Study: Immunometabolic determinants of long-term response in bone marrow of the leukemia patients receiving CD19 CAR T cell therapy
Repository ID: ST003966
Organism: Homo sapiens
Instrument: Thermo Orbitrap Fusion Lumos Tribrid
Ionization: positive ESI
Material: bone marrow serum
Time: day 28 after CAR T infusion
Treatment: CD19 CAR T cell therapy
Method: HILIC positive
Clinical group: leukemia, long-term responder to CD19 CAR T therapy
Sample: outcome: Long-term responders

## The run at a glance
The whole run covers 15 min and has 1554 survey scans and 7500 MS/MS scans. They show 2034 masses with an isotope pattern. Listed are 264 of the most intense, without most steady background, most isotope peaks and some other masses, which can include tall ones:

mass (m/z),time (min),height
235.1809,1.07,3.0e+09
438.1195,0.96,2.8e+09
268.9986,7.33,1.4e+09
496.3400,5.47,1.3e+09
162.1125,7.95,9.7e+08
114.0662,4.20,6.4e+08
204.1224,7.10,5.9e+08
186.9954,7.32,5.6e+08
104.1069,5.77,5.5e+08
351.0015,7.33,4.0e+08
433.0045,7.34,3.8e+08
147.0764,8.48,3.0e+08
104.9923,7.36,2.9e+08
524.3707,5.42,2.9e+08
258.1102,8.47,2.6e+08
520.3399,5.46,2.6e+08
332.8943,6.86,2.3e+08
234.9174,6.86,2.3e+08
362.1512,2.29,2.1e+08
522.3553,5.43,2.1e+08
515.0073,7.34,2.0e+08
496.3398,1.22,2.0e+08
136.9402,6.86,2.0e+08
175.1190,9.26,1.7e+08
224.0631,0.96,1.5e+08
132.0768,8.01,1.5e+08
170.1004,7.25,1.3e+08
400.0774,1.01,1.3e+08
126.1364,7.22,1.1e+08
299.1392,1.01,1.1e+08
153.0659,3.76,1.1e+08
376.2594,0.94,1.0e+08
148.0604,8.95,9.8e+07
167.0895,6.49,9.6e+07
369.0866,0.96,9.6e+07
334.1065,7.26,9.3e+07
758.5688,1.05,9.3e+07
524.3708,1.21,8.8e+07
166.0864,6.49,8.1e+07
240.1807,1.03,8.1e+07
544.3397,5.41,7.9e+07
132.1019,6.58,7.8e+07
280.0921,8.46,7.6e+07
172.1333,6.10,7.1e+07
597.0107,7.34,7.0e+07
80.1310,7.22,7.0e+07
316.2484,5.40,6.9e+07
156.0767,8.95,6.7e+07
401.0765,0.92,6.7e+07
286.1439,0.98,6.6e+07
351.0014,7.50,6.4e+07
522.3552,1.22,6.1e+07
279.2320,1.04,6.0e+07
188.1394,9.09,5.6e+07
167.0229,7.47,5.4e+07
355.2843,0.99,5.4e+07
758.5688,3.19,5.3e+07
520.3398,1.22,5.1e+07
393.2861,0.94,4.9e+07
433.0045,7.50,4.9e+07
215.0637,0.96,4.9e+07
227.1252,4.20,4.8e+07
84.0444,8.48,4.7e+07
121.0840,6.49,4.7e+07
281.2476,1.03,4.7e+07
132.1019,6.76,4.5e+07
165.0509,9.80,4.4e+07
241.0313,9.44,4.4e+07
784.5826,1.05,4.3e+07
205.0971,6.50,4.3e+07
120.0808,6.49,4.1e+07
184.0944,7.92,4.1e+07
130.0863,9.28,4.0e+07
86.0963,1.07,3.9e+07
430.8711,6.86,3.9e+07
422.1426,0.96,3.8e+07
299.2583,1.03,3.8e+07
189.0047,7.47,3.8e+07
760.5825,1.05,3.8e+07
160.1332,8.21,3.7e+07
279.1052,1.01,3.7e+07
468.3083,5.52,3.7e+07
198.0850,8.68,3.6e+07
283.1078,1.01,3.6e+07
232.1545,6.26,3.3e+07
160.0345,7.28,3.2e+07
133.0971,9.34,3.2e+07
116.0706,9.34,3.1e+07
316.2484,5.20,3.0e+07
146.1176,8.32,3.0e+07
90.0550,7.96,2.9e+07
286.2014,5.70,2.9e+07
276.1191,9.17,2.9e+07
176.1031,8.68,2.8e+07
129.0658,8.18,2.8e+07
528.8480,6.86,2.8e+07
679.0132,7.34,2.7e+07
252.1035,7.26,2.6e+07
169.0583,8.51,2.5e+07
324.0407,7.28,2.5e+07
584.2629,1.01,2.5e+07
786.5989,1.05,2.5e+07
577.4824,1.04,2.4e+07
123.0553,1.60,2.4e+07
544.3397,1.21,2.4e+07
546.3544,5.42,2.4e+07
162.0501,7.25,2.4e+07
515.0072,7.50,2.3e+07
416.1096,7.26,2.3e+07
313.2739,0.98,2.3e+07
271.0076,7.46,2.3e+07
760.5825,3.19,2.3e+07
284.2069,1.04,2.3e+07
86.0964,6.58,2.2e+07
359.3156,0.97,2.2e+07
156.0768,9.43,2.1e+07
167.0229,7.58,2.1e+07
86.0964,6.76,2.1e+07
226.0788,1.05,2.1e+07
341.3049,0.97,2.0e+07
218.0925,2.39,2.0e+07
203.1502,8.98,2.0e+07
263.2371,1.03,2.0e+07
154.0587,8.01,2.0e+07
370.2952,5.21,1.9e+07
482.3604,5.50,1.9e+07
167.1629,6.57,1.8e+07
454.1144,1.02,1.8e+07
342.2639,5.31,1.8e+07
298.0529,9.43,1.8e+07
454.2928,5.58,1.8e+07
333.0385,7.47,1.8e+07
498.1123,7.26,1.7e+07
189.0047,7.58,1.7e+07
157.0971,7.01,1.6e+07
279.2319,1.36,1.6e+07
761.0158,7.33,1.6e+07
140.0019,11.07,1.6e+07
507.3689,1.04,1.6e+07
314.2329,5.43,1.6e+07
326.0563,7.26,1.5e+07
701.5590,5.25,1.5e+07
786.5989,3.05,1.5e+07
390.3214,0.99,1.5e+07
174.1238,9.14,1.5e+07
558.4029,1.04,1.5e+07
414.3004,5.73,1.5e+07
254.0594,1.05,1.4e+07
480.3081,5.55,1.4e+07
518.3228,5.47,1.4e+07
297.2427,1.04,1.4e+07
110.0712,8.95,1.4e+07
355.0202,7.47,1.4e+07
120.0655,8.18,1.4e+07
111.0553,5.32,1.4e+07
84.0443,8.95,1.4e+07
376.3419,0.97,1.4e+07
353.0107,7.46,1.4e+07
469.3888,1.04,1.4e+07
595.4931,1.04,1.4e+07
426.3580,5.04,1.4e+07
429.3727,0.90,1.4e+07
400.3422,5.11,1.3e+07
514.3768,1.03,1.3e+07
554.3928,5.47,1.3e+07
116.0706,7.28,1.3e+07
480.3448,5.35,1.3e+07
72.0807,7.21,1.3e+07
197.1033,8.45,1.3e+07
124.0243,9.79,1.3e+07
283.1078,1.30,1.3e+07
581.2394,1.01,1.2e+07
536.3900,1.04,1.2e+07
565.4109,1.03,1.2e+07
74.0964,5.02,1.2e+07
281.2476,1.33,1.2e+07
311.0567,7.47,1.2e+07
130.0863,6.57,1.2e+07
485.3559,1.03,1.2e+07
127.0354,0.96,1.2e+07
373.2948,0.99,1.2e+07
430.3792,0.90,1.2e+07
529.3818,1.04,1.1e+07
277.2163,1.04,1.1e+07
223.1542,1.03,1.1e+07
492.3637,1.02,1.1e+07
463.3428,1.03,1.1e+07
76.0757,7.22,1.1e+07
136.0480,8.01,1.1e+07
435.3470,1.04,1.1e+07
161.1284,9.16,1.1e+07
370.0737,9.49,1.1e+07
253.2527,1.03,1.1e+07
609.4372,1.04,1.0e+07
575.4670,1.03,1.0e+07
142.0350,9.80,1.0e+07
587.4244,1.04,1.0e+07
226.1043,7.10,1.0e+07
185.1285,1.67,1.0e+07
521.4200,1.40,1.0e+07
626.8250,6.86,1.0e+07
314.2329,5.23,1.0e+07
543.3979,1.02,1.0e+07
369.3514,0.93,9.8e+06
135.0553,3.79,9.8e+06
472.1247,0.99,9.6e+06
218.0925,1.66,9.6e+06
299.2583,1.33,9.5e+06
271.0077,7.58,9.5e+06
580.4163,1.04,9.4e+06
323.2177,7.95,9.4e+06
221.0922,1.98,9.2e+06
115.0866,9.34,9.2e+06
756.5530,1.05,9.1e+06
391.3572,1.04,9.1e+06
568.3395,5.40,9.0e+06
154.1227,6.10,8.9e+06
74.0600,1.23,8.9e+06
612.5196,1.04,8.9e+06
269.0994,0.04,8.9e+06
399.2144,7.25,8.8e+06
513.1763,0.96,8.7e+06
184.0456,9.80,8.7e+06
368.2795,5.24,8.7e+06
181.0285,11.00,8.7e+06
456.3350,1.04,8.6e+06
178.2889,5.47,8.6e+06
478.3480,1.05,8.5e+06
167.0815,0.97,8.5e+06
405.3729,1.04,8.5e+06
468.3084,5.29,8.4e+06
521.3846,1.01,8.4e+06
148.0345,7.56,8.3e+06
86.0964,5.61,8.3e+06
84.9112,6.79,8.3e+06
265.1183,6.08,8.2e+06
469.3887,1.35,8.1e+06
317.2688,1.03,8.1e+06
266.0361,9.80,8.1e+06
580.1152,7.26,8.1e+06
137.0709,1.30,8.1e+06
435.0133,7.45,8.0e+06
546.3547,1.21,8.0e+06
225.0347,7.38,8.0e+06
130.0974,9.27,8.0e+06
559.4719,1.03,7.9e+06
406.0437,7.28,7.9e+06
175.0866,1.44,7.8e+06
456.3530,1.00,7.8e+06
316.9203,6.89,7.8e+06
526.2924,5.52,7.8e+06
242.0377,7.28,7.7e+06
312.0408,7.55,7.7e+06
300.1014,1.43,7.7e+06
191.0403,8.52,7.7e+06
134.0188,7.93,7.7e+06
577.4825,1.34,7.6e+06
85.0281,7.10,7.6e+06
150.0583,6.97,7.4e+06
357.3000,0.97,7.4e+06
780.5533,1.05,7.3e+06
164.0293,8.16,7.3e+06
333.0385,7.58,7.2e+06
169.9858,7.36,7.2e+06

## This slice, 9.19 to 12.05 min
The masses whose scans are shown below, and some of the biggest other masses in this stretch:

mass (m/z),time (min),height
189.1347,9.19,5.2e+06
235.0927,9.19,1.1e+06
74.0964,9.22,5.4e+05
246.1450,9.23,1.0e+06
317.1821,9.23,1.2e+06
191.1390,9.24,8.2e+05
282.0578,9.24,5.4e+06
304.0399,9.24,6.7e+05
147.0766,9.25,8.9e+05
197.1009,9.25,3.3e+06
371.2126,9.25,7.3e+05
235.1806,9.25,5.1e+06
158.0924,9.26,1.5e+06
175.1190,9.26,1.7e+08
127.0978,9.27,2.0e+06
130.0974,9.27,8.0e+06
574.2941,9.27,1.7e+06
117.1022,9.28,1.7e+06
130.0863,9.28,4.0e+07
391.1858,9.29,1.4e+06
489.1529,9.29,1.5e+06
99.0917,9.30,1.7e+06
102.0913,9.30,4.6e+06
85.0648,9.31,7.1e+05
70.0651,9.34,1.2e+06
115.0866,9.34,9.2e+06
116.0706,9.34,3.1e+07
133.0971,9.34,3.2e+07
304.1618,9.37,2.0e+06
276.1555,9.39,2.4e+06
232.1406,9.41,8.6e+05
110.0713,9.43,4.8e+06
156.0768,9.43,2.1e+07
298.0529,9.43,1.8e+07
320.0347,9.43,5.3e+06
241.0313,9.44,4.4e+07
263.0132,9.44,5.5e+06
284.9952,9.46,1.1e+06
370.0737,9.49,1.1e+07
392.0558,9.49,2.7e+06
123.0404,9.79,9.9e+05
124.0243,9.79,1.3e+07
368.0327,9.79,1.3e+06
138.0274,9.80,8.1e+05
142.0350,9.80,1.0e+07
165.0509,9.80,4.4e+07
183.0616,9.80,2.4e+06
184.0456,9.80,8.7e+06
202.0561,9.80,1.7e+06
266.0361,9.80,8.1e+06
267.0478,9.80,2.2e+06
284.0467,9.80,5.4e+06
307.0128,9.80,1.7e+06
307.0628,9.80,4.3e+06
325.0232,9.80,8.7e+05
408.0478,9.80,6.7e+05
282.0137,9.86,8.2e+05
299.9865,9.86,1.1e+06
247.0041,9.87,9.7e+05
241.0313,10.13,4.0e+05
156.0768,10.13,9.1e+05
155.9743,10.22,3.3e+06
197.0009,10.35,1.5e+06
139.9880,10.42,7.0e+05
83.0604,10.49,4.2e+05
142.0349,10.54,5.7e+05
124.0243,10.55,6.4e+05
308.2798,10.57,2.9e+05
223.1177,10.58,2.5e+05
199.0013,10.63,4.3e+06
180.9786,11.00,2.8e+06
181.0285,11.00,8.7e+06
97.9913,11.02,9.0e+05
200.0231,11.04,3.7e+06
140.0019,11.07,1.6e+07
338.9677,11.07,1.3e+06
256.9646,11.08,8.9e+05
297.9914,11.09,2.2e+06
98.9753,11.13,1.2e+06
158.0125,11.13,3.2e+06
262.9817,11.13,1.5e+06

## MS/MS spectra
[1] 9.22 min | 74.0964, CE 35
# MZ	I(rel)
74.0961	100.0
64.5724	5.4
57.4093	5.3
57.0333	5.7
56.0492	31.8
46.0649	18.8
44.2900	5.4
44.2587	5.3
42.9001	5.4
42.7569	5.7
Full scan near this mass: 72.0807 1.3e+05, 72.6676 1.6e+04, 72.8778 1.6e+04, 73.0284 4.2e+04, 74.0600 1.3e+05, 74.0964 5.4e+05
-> Ion formula C4H12N+; adduct and structure open. This scan alone may not settle the call.

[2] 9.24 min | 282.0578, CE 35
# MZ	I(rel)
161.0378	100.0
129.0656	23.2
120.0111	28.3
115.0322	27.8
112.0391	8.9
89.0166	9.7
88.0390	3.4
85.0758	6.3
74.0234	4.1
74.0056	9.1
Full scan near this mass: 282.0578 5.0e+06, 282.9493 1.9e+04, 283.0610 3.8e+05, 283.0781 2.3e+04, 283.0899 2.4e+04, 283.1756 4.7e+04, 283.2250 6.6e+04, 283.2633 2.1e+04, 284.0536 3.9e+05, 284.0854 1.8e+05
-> Likely formula C8H15N3O4S2 ([M+H]+, ion C8H16N3O4S2+). Class: Carboxylic acids and derivatives.
Chance of each structure for C8H15N3O4S2 [M+H]+:
- CC(N)=NC(CSSCC(N)C(=O)O)C(=O)O (in silico) (0.18)
- NC=CC(N)(CSSCC(N)C(=O)O)C(=O)O (0.06)
- not listed (0.76)
Annotated peaks:
- 74.0056 = C2H4NS+
- 74.0234 = C2H4NO2+
- 85.0758 = C4H9N2+ loss of C4H7NO4S2
- 89.0166 = C2H5N2S+ loss of C6H11NO4S
- 112.0391 = C5H6NO2+ loss of C3H10N2O2S2
- 115.0322 = C4H7N2S+ loss of C4H9NO4S
- 120.0111 = C3H6NO2S+ loss of C5H10N2O2S
- 129.0656 = C5H9N2O2+ loss of C3H7NO2S2
- 161.0378 = C5H9N2O2S+ loss of C3H7NO2S

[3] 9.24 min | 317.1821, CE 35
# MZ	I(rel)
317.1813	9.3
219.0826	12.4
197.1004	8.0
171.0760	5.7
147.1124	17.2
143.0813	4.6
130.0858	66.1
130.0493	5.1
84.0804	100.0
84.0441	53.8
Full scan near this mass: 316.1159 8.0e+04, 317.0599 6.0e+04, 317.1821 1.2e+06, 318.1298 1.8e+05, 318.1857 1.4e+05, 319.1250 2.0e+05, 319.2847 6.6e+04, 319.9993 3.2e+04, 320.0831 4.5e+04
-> Tentative composition C13H25N4O5+. Another ion of the same compound would help confirm this.
Annotated peaks:
- 84.0441 = C4H6NO+
- 84.0804 = C5H10N+
- 130.0493 = C5H8NO3+ loss of C8H17N3O2
- 130.0858 = C6H12NO2+ loss of C7H13N3O3
- 143.0813 = C6H11N2O2+ loss of C7H14N2O3
- 147.1124 = C6H15N2O2+ loss of C7H10N2O3
- 171.0760 = C7H11N2O3+ loss of C6H14N2O2
- 317.1813 = C13H25N4O5+ (precursor)

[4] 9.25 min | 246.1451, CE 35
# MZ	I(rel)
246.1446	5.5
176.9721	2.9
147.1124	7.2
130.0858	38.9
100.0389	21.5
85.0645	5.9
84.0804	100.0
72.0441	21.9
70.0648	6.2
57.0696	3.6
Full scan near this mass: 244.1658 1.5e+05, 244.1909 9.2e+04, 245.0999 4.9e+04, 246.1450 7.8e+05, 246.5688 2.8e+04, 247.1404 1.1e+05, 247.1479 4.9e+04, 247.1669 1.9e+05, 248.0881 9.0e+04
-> Likely formula C10H19N3O4 ([M+H]+, ion C10H20N3O4+). Class: Carboxylic acids and derivatives.
Annotated peaks:
- 70.0648 = C4H8N+ loss of C6H12N2O4
- 72.0441 = C3H6NO+ loss of C7H14N2O3
- 84.0804 = C5H10N+ loss of C5H10N2O4
- 85.0645 = C5H9O+ loss of C5H11N3O3
- 100.0389 = C4H6NO2+ loss of C6H14N2O2
- 130.0858 = C6H12NO2+ loss of C4H8N2O2
- 147.1124 = C6H15N2O2+ loss of C4H5NO2
- 246.1446 = C10H20N3O4+ (precursor)

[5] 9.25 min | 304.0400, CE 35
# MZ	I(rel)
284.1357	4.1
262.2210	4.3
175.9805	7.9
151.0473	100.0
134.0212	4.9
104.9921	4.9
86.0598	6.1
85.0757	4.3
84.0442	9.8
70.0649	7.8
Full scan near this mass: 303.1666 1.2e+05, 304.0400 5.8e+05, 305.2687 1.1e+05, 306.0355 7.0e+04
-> Elutes with scan 2, and the two masses fit one molecule, C8H15N3O4S2, as [M+H]+ there and [M+Na]+ here. That would make the ion C8H15N3NaO4S2+.
Annotated peaks:
- 70.0649 = C4H8N+
- 84.0442 = C4H6NO+
- 85.0757 = C4H9N2+
- 86.0598 = C4H8NO+
- 134.0212 = C5H5NNaO2+ loss of C3H10N2O2S2
- 151.0473 = C5H8N2NaO2+ loss of C3H7NO2S2
- 175.9805 = C3H7NNaO2S2+ loss of C5H8N2O2

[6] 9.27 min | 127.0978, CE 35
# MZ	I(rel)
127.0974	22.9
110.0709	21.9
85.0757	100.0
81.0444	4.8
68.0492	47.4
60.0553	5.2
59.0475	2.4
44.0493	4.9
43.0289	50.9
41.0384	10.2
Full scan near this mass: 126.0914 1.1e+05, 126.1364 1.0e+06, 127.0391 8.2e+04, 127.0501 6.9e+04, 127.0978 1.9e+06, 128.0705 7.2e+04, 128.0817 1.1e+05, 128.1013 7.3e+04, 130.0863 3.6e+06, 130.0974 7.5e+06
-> Likely formula C5H10N4 ([M+H]+, ion C5H11N4+). Class: Organonitrogen compounds.
Chance of each structure for C5H10N4 [M+H]+:
- 2-(3-cyanopropyl)guanidine, N#CCCCN=C(N)N (0.50)
- CC1CC=NN1C(=N)N (in silico) (0.03)
- not listed (0.47)
Annotated peaks:
- 41.0384 = C3H5+ loss of C2H6N4
- 44.0493 = C2H6N+ loss of C3H5N3
- 68.0492 = C4H6N+ loss of CH5N3
- 81.0444 = C4H5N2+ loss of CH6N2
- 85.0757 = C4H9N2+ loss of CH2N2
- 110.0709 = C5H8N3+ loss of NH3
- 127.0974 = C5H11N4+ (precursor)

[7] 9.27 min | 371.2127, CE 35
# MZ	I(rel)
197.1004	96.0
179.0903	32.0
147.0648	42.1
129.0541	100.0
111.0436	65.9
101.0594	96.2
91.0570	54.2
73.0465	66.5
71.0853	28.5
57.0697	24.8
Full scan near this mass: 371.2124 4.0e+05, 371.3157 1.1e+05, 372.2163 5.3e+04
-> Ion formula C12H28N8NaO4+; adduct and structure open. This scan alone may not settle the call.
Annotated peaks:
- 57.0697 = C4H9+
- 71.0853 = C5H11+
- 101.0594 = C5H9O2+
- 111.0436 = C6H7O2+
- 129.0541 = C6H9O3+
- 147.0648 = C6H11O4+
- 179.0903 = C6H12N4NaO+ loss of C6H16N4O3
- 197.1004 = C6H14N4NaO2+ loss of C6H14N4O2

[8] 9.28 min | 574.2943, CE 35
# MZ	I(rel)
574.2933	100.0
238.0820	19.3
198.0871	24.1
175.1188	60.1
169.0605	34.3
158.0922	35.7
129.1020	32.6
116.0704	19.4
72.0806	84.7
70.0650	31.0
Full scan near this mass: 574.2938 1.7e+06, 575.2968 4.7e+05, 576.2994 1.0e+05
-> Likely formula C22H39N9O9 ([M+H]+, ion C22H40N9O9+). Class: Polypeptides.
Annotated peaks:
- 70.0650 = C4H8N+
- 72.0806 = C4H10N+
- 116.0704 = C5H10NO2+
- 129.1020 = C6H13N2O+
- 158.0922 = C6H12N3O2+
- 169.0605 = C7H9N2O3+
- 175.1188 = C6H15N4O2+
- 198.0871 = C8H12N3O3+
- 574.2933 = C22H40N9O9+ (precursor)

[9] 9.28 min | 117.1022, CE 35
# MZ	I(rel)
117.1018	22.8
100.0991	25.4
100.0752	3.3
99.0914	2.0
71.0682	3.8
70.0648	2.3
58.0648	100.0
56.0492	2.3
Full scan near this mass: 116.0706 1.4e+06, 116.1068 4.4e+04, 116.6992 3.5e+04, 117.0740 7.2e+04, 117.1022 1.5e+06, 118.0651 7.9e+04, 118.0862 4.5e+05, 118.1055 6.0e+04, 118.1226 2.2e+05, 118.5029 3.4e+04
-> Likely formula C5H12N2O ([M+H]+, ion C5H13N2O+).
Chance of each structure for C5H12N2O [M+H]+:
- 1-methyl-4-oxidopiperazin-4-ium, CN1CC[NH+]([O-])CC1 (0.25)
- not listed (0.75)
Annotated peaks:
- 58.0648 = C3H8N+ loss of C2H5NO
- 117.1018 = C5H13N2O+ (precursor)

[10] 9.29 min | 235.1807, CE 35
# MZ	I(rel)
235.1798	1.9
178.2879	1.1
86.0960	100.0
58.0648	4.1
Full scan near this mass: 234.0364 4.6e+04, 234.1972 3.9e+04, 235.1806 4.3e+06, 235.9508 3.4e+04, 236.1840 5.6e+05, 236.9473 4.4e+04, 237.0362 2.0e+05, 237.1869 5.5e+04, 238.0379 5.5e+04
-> Likely formula C14H22N2O ([M+H]+, ion C14H23N2O+).
Annotated peaks:
- 58.0648 = C3H8N+ loss of C11H15NO
- 86.0960 = C5H12N+ loss of C9H11NO
- 235.1798 = C14H23N2O+ (precursor)

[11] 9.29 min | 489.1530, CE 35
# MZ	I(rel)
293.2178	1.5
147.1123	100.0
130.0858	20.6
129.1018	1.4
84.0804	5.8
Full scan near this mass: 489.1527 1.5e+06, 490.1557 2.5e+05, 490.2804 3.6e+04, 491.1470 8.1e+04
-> Low-mass fragments fit 147.1123 C6H15N2O2+, 130.0858 C6H12NO2+, 84.0804 C5H10N+.

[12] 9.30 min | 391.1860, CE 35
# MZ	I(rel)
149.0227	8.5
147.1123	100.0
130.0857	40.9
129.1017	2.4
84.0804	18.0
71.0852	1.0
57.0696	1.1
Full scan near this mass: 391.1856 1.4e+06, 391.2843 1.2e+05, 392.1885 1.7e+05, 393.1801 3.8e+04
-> Tentative composition C20H27N2O6+. This spectrum alone may not be enough to confirm it.
Annotated peaks:
- 84.0804 = C5H10N+
- 130.0857 = C6H12NO2+
- 147.1123 = C6H15N2O2+
- 149.0227 = C8H5O3+

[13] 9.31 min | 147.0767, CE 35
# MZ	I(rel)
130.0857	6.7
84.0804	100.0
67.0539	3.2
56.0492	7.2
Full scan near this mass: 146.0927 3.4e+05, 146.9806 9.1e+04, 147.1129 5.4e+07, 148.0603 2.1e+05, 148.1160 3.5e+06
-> Likely formula C5H10N2O3 ([M+H]+, ion C5H11N2O3+). The spectrum may be mixed.

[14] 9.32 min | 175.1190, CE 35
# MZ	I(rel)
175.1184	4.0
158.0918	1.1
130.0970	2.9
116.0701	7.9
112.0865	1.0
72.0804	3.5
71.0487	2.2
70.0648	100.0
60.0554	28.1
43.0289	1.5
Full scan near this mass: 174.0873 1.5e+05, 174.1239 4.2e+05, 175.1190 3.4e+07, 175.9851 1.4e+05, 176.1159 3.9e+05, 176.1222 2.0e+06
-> C6H14N4O2, seen as [M+H]+. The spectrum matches Arginine, N=C(N)NCCCC(N)C(=O)O (MSI level 2). A positional isomer or stereoisomer could give the same spectrum. Class: Organic acids and derivatives > Carboxylic acids and derivatives.
Annotated peaks:
- 70.0648 = C4H8N+ loss of C2H7N3O2
- 71.0487 = C4H7O+ loss of C2H8N4O
- 72.0804 = C4H10N+ loss of C2H5N3O2
- 112.0865 = C5H10N3+ loss of CH5NO2
- 116.0701 = C5H10NO2+ (*CCCC(N)C(=O)O)
- 130.0970 = C5H12N3O+ loss of CH3NO
- 175.1184 = C6H15N4O2+ (precursor)

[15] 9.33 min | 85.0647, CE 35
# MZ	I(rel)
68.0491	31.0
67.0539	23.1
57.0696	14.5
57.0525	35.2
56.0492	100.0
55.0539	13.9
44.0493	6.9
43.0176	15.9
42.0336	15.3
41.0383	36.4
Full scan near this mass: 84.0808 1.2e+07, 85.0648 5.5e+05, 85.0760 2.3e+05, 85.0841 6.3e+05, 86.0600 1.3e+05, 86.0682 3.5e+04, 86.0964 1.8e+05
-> Tentative composition C5H9O+. The spectrum may be mixed.

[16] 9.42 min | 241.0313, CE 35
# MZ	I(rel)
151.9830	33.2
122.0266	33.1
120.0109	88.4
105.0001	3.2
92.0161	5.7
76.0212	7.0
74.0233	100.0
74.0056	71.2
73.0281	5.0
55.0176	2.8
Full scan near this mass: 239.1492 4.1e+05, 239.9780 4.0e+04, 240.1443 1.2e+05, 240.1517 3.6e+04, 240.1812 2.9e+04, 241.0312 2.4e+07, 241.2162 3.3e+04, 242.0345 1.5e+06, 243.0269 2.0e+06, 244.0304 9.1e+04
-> Cystine, C6H12N2O4S2, [M+H]+, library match (level 2). SMILES NC(CSSCC(N)C(=O)O)C(=O)O. Class: Organic acids and derivatives > Carboxylic acids and derivatives.
Annotated peaks:
- 73.0281 = C3H5O2+ loss of C3H8N2O2S2
- 74.0056 = C2H4NS+ loss of C4H9NO4S
- 74.0233 = C2H4NO2+ loss of C4H9NO2S2
- 76.0212 = C2H6NS+ loss of C4H7NO4S
- 92.0161 = C2H6NOS+ loss of C4H7NO3S
- 105.0001 = C3H5O2S+ loss of C3H8N2O2S
- 120.0109 = C3H6NO2S+ loss of C3H7NO2S
- 122.0266 = C3H8NO2S+ loss of C3H5NO2S
- 151.9830 = C3H6NO2S2+ loss of C3H7NO2

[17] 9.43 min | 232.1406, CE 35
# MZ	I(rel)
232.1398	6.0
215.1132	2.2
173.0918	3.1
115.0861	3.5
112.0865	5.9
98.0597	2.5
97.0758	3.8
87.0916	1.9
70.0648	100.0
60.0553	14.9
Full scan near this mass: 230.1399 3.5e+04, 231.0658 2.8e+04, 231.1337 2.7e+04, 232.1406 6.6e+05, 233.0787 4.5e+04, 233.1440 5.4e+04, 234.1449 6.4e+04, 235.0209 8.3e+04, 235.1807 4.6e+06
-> Tentatively Arginylglycine, N=C(N)NCCCC(N)C(=O)NCC(=O)O or a related isomer (C8H17N5O3, [M+H]+). Class: Carboxylic acids and derivatives.
Annotated peaks:
- 70.0648 = C4H8N+ loss of C4H10N4O3
- 112.0865 = C5H10N3+ loss of C3H8N2O3
- 232.1398 = C8H18N5O3+ (precursor)

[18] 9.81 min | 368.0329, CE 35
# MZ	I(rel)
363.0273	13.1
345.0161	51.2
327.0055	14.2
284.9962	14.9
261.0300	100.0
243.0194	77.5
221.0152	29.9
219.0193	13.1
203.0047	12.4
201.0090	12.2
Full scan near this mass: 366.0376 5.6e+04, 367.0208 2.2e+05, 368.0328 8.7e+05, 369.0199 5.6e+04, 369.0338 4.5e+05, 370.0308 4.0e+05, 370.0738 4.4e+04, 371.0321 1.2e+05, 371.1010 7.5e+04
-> Not annotated.

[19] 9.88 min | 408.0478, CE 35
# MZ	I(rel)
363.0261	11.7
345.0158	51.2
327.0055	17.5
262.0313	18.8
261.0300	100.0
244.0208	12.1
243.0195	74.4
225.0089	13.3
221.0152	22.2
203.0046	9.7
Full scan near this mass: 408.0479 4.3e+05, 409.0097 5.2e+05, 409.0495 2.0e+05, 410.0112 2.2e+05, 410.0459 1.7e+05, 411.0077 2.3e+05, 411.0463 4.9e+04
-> Precursor loses CH3NO to 363.0261. Formula candidates: C18H15ClNO8+ 0.89. Assuming C18H15ClNO8+: fragment formulas: 363.0261 C17H12ClO7+, 345.0158 C17H10ClO6+, 261.0300 C14H10ClO3+, 243.0195 C14H8ClO2+.

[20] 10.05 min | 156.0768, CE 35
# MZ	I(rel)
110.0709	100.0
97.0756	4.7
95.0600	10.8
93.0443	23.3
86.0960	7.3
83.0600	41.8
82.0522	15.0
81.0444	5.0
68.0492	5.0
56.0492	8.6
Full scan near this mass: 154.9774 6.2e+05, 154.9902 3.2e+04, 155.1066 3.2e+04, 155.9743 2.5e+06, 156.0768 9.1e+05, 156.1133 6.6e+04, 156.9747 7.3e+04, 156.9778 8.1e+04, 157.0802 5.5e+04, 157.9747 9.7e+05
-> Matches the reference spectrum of histidine. Formula C6H9N3O2, ion [M+H]+, structure NC(Cc1cnc[nH]1)C(=O)O. Compound class: Organic acids and derivatives / Carboxylic acids and derivatives.
Annotated peaks:
- 56.0492 = C3H6N+ loss of C3H4N2O2
- 68.0492 = C4H6N+ loss of C2H4N2O2
- 81.0444 = C4H5N2+ (*Cc1cnc[nH]1)
- 83.0600 = C4H7N2+ (*Cc1cnc[nH]1)
- 93.0443 = C5H5N2+ loss of CH5NO2
- 95.0600 = C5H7N2+ loss of CH3NO2
- 110.0709 = C5H8N3+ histidine immonium

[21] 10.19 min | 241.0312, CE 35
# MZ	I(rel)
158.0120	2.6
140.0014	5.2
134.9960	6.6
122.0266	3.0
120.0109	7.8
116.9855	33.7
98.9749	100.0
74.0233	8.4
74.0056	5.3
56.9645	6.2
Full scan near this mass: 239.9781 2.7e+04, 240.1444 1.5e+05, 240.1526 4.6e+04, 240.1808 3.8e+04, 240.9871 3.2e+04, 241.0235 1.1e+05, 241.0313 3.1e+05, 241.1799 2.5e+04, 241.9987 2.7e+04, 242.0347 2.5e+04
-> Best structure, with high confidence: Cystine, NC(CSSCC(N)C(=O)O)C(=O)O (C6H12N2O4S2, [M+H]+). Class: Carboxylic acids and derivatives.
Chance of each structure for C6H12N2O4S2 [M+H]+:
- Cystine, NC(CSSCC(N)C(=O)O)C(=O)O (0.95)
- not listed (0.05)
Annotated peaks:
- 74.0056 = C2H4NS+ loss of C4H9NO4S
- 74.0233 = C2H4NO2+ loss of C4H9NO2S2
- 98.9749 = H3O4S+ loss of C6H10N2S
- 120.0109 = C3H6NO2S+ loss of C3H7NO2S
- 140.0014 = C2H6NO4S+ loss of C4H7NS

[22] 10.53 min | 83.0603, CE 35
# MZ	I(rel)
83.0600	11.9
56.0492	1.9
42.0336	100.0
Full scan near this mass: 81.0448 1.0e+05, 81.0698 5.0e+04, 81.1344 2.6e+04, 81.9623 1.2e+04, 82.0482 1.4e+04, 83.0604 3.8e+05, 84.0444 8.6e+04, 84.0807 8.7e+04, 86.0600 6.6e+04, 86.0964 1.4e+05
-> Ion formula C4H7N2+; adduct and structure open. May be an in-source fragment.
Annotated peaks:
- 42.0336 = C2H4N+ loss of C2H3N
- 83.0600 = C4H7N2+ (precursor)

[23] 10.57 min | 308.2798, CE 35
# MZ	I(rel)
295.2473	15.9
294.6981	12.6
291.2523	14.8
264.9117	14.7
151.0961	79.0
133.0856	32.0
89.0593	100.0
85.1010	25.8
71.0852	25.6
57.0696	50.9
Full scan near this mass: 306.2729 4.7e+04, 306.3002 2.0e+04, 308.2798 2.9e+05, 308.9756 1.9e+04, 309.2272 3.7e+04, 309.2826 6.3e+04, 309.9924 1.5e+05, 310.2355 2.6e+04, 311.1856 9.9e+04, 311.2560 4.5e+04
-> Likely formula C16H34O4 ([M+NH4]+, ion C16H38NO4+). Class: Organooxygen compounds.
Chance of each structure for C16H34O4 [M+NH4]+:
- 2-[2-(2-decoxyethoxy)ethoxy]ethanol, CCCCCCCCCCOCCOCCOCCO (0.49)
- 2-[2-[2-(8-methylnonoxy)ethoxy]ethoxy]ethanol, CC(C)CCCCCCCOCCOCCOCCO (0.14)
- 2-[2-[2-(3-methylnonoxy)ethoxy]ethoxy]ethanol, CCCCCCC(C)CCOCCOCCOCCO (0.06)
- 2-[2-[2-(7-methylnonoxy)ethoxy]ethoxy]ethanol, CCC(C)CCCCCCOCCOCCOCCO (0.04)
- not listed (0.27)
Annotated peaks:
- 57.0696 = C4H9+
- 71.0852 = C5H11+
- 85.1010 = C6H13+
- 151.0961 = C6H15O4+ loss of C10H23N
- 291.2523 = C16H35O4+ loss of NH3

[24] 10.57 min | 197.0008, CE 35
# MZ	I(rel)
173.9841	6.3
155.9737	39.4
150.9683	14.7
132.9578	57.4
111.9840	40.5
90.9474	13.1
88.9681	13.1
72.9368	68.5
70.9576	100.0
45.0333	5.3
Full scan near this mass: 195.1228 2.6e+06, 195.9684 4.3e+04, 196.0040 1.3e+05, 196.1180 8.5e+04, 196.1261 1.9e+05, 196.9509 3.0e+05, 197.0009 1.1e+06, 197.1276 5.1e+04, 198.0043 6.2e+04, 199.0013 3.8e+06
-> Likely inorganic or metal-containing ion.

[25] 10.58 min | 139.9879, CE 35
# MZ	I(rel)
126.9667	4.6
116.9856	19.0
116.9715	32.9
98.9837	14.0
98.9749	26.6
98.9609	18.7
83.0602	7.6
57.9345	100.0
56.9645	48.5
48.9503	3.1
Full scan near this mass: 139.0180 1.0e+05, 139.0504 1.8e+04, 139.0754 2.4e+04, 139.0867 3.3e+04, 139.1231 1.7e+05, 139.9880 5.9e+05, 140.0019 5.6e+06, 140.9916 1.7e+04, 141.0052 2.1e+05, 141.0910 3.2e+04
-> Likely inorganic or metal-containing ion. The spectrum may be mixed.

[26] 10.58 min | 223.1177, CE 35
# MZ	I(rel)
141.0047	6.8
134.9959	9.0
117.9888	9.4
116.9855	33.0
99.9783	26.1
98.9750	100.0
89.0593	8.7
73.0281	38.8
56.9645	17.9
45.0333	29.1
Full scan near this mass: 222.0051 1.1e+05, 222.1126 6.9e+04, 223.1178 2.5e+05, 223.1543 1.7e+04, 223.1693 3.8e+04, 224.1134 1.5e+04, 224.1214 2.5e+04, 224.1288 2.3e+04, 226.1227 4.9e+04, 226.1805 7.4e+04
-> Tentative composition C9H19O6+. Much of the strong signal is not assigned to this ion.

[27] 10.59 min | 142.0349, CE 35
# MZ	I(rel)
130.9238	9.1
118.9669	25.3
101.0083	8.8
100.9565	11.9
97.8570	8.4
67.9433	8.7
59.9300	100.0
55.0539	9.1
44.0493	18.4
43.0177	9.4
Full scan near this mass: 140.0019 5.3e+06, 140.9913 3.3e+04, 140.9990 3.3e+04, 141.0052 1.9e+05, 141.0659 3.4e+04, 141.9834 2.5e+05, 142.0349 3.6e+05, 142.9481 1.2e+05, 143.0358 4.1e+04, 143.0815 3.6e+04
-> No confident match or formula.

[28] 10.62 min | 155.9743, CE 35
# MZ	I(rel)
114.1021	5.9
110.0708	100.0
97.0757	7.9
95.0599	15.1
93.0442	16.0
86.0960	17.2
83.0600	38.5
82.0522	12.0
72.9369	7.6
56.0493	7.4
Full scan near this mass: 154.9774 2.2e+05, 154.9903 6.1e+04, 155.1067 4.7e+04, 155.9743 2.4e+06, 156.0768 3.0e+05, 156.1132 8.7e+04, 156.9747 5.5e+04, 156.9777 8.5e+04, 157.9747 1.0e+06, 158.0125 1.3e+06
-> Not annotated.

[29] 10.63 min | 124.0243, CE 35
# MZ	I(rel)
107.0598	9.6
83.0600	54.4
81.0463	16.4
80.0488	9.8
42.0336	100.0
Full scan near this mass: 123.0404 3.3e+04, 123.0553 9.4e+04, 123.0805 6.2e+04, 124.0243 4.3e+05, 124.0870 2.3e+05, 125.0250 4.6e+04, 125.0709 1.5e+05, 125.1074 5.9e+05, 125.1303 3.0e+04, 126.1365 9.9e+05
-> Unassigned.

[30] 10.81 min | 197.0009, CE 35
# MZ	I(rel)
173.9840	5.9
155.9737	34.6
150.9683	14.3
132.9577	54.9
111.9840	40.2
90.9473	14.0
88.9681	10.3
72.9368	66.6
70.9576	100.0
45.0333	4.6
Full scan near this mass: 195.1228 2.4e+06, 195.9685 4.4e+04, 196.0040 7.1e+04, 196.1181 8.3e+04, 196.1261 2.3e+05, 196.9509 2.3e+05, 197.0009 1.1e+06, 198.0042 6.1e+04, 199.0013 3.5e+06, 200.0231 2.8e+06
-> Likely inorganic or metal-containing ion.

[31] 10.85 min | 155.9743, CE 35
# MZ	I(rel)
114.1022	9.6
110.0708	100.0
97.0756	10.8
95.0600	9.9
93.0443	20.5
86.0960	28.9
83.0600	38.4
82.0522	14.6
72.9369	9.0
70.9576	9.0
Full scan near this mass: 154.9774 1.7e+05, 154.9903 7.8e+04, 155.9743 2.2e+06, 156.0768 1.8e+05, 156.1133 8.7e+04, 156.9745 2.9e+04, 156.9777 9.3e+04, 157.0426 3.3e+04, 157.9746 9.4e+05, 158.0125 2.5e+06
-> Unassigned.

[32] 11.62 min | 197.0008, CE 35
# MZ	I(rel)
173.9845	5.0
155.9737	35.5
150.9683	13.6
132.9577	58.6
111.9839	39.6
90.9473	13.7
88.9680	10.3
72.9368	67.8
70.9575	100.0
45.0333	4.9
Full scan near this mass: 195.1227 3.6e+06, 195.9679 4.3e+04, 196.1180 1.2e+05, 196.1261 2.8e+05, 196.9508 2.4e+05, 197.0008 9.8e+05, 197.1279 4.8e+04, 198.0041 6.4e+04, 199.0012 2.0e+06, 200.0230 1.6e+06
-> Likely inorganic or metal-containing ion.

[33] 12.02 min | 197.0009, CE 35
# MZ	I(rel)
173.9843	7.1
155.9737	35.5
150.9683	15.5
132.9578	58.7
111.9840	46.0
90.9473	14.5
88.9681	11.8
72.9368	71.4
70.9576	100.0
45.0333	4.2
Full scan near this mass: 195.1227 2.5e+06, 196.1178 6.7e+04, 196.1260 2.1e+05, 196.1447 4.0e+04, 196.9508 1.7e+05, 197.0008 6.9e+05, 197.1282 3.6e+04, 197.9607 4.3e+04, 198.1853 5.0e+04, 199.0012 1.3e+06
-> Likely inorganic or metal-containing ion.

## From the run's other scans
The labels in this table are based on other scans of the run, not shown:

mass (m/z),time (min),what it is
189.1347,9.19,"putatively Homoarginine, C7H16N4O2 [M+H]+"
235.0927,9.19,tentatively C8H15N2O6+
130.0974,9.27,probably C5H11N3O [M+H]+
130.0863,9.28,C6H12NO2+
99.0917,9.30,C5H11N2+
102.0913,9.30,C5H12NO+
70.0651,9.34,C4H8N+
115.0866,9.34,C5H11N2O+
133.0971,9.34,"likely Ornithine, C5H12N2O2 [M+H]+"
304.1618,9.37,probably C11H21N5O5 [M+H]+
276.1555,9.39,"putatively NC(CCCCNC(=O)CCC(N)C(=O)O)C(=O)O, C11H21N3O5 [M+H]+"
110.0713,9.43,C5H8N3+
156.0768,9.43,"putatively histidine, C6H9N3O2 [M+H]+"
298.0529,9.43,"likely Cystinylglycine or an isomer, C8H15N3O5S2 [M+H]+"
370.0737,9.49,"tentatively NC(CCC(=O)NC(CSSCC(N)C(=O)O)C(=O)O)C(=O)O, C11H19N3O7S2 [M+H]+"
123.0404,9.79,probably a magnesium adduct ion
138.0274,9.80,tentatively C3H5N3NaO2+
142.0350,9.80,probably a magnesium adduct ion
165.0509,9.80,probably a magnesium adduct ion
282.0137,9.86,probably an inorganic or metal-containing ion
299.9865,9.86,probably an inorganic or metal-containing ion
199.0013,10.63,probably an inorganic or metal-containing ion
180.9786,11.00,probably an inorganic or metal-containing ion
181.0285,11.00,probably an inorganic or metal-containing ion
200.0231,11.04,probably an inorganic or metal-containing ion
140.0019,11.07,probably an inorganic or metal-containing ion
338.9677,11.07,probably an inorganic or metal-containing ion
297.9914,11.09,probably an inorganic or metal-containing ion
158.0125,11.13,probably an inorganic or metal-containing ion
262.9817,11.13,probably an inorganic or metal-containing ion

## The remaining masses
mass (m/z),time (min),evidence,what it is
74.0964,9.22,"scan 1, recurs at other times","probably C4H12N+ (perhaps background, or a peak's tail)"
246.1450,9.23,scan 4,probably C10H19N3O4 [M+H]+
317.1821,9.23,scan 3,tentatively C13H25N4O5+
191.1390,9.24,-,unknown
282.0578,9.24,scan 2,probably C8H15N3O4S2 [M+H]+
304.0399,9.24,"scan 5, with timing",probably [M+Na]+ of the molecule that gives 282.0578 (C8H15N3O4S2)
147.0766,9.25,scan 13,probably C5H10N2O3 [M+H]+ (the spectrum may be mixed)
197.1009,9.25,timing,probably [M+Na]+ of the molecule that gives 175.1190 (putatively Arginine)
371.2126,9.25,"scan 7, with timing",probably [2M+Na]+ of the molecule that gives 175.1190 (putatively Arginine)
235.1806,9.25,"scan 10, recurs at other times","probably C14H22N2O [M+H]+ (perhaps background, or a peak's tail)"
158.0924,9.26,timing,probably an in-source fragment of the molecule that gives 574.2941 (C22H39N9O9)
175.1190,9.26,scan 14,"putatively Arginine, C6H14N4O2 [M+H]+"
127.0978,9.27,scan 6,probably C5H10N4 [M+H]+
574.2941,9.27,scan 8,probably C22H39N9O9 [M+H]+
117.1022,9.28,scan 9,probably C5H12N2O [M+H]+
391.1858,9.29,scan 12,tentatively C20H27N2O6+
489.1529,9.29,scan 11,unknown
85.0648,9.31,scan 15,tentatively C5H9O+ (the spectrum may be mixed)
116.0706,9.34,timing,probably [M+H-NH3]+ of the molecule that gives 133.0971 (likely Ornithine)
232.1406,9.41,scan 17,"tentatively Arginylglycine or an isomer, C8H17N5O3 [M+H]+"
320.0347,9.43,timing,probably [M+Na]+ of the molecule that gives 298.0529 (likely Cystinylglycine or an isomer)
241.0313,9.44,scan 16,"putatively Cystine, C6H12N2O4S2 [M+H]+"
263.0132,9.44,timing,probably [M+Na]+ of the molecule that gives 241.0313 (putatively Cystine)
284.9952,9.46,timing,probably [M+2Na-H]+ of the molecule that gives 241.0313 (putatively Cystine)
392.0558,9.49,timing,probably [M+Na]+ of the molecule that gives 370.0737 (tentatively NC(CCC(=O)NC(CSSCC(N)C(=O)O)C(=O)O)C(=O)O)
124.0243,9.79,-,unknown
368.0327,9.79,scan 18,unknown
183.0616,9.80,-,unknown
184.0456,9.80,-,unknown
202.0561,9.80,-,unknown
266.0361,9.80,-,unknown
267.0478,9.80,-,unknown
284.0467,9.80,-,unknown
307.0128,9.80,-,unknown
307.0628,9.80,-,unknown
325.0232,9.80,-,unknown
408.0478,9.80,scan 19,unknown
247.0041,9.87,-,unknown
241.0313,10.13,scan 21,"Cystine, C6H12N2O4S2 [M+H]+"
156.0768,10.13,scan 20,"putatively histidine, C6H9N3O2 [M+H]+"
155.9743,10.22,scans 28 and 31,unknown
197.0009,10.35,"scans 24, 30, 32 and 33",probably an inorganic or metal-containing ion
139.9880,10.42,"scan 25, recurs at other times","probably an inorganic or metal-containing ion (perhaps background, or a peak's tail)"
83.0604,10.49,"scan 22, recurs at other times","C4H7N2+ (perhaps background, or a peak's tail)"
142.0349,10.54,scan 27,unknown
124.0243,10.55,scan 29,unknown
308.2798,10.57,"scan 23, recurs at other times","probably C16H34O4 [M+NH4]+ (perhaps background, or a peak's tail)"
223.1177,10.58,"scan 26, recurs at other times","tentatively C9H19O6+ (the spectrum may be mixed) (perhaps background, or a peak's tail)"
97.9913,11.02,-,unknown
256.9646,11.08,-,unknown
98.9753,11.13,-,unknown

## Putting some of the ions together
- At 9.24 min, 2 masses probably come from one molecule, C8H15N3O4S2: 282.0578 [M+H]+ and 304.0399 [M+Na]+.
- At 9.26 min, 3 masses probably come from one molecule, putatively Arginine (C6H14N4O2): 175.1190 [M+H]+, 197.1009 [M+Na]+ and 371.2126 [2M+Na]+.
- At 9.27 min, 2 masses probably come from one molecule, C22H39N9O9: 574.2941 [M+H]+ and 158.0924 fragment.
- At 9.34 min, 2 masses probably come from one molecule, likely Ornithine (C5H12N2O2): 133.0971 [M+H]+ and 116.0706 [M+H-NH3]+.
- At 9.43 min, 2 masses probably come from one molecule, likely Cystinylglycine or an isomer (C8H15N3O5S2): 298.0529 [M+H]+ and 320.0347 [M+Na]+.
- At 9.44 min, 3 masses probably come from one molecule, putatively Cystine (C6H12N2O4S2): 241.0313 [M+H]+, 263.0132 [M+Na]+ and 284.9952 [M+2Na-H]+.
- At 9.49 min, 2 masses probably come from one molecule, tentatively NC(CCC(=O)NC(CSSCC(N)C(=O)O)C(=O)O)C(=O)O (C11H19N3O7S2): 370.0737 [M+H]+ and 392.0558 [M+Na]+.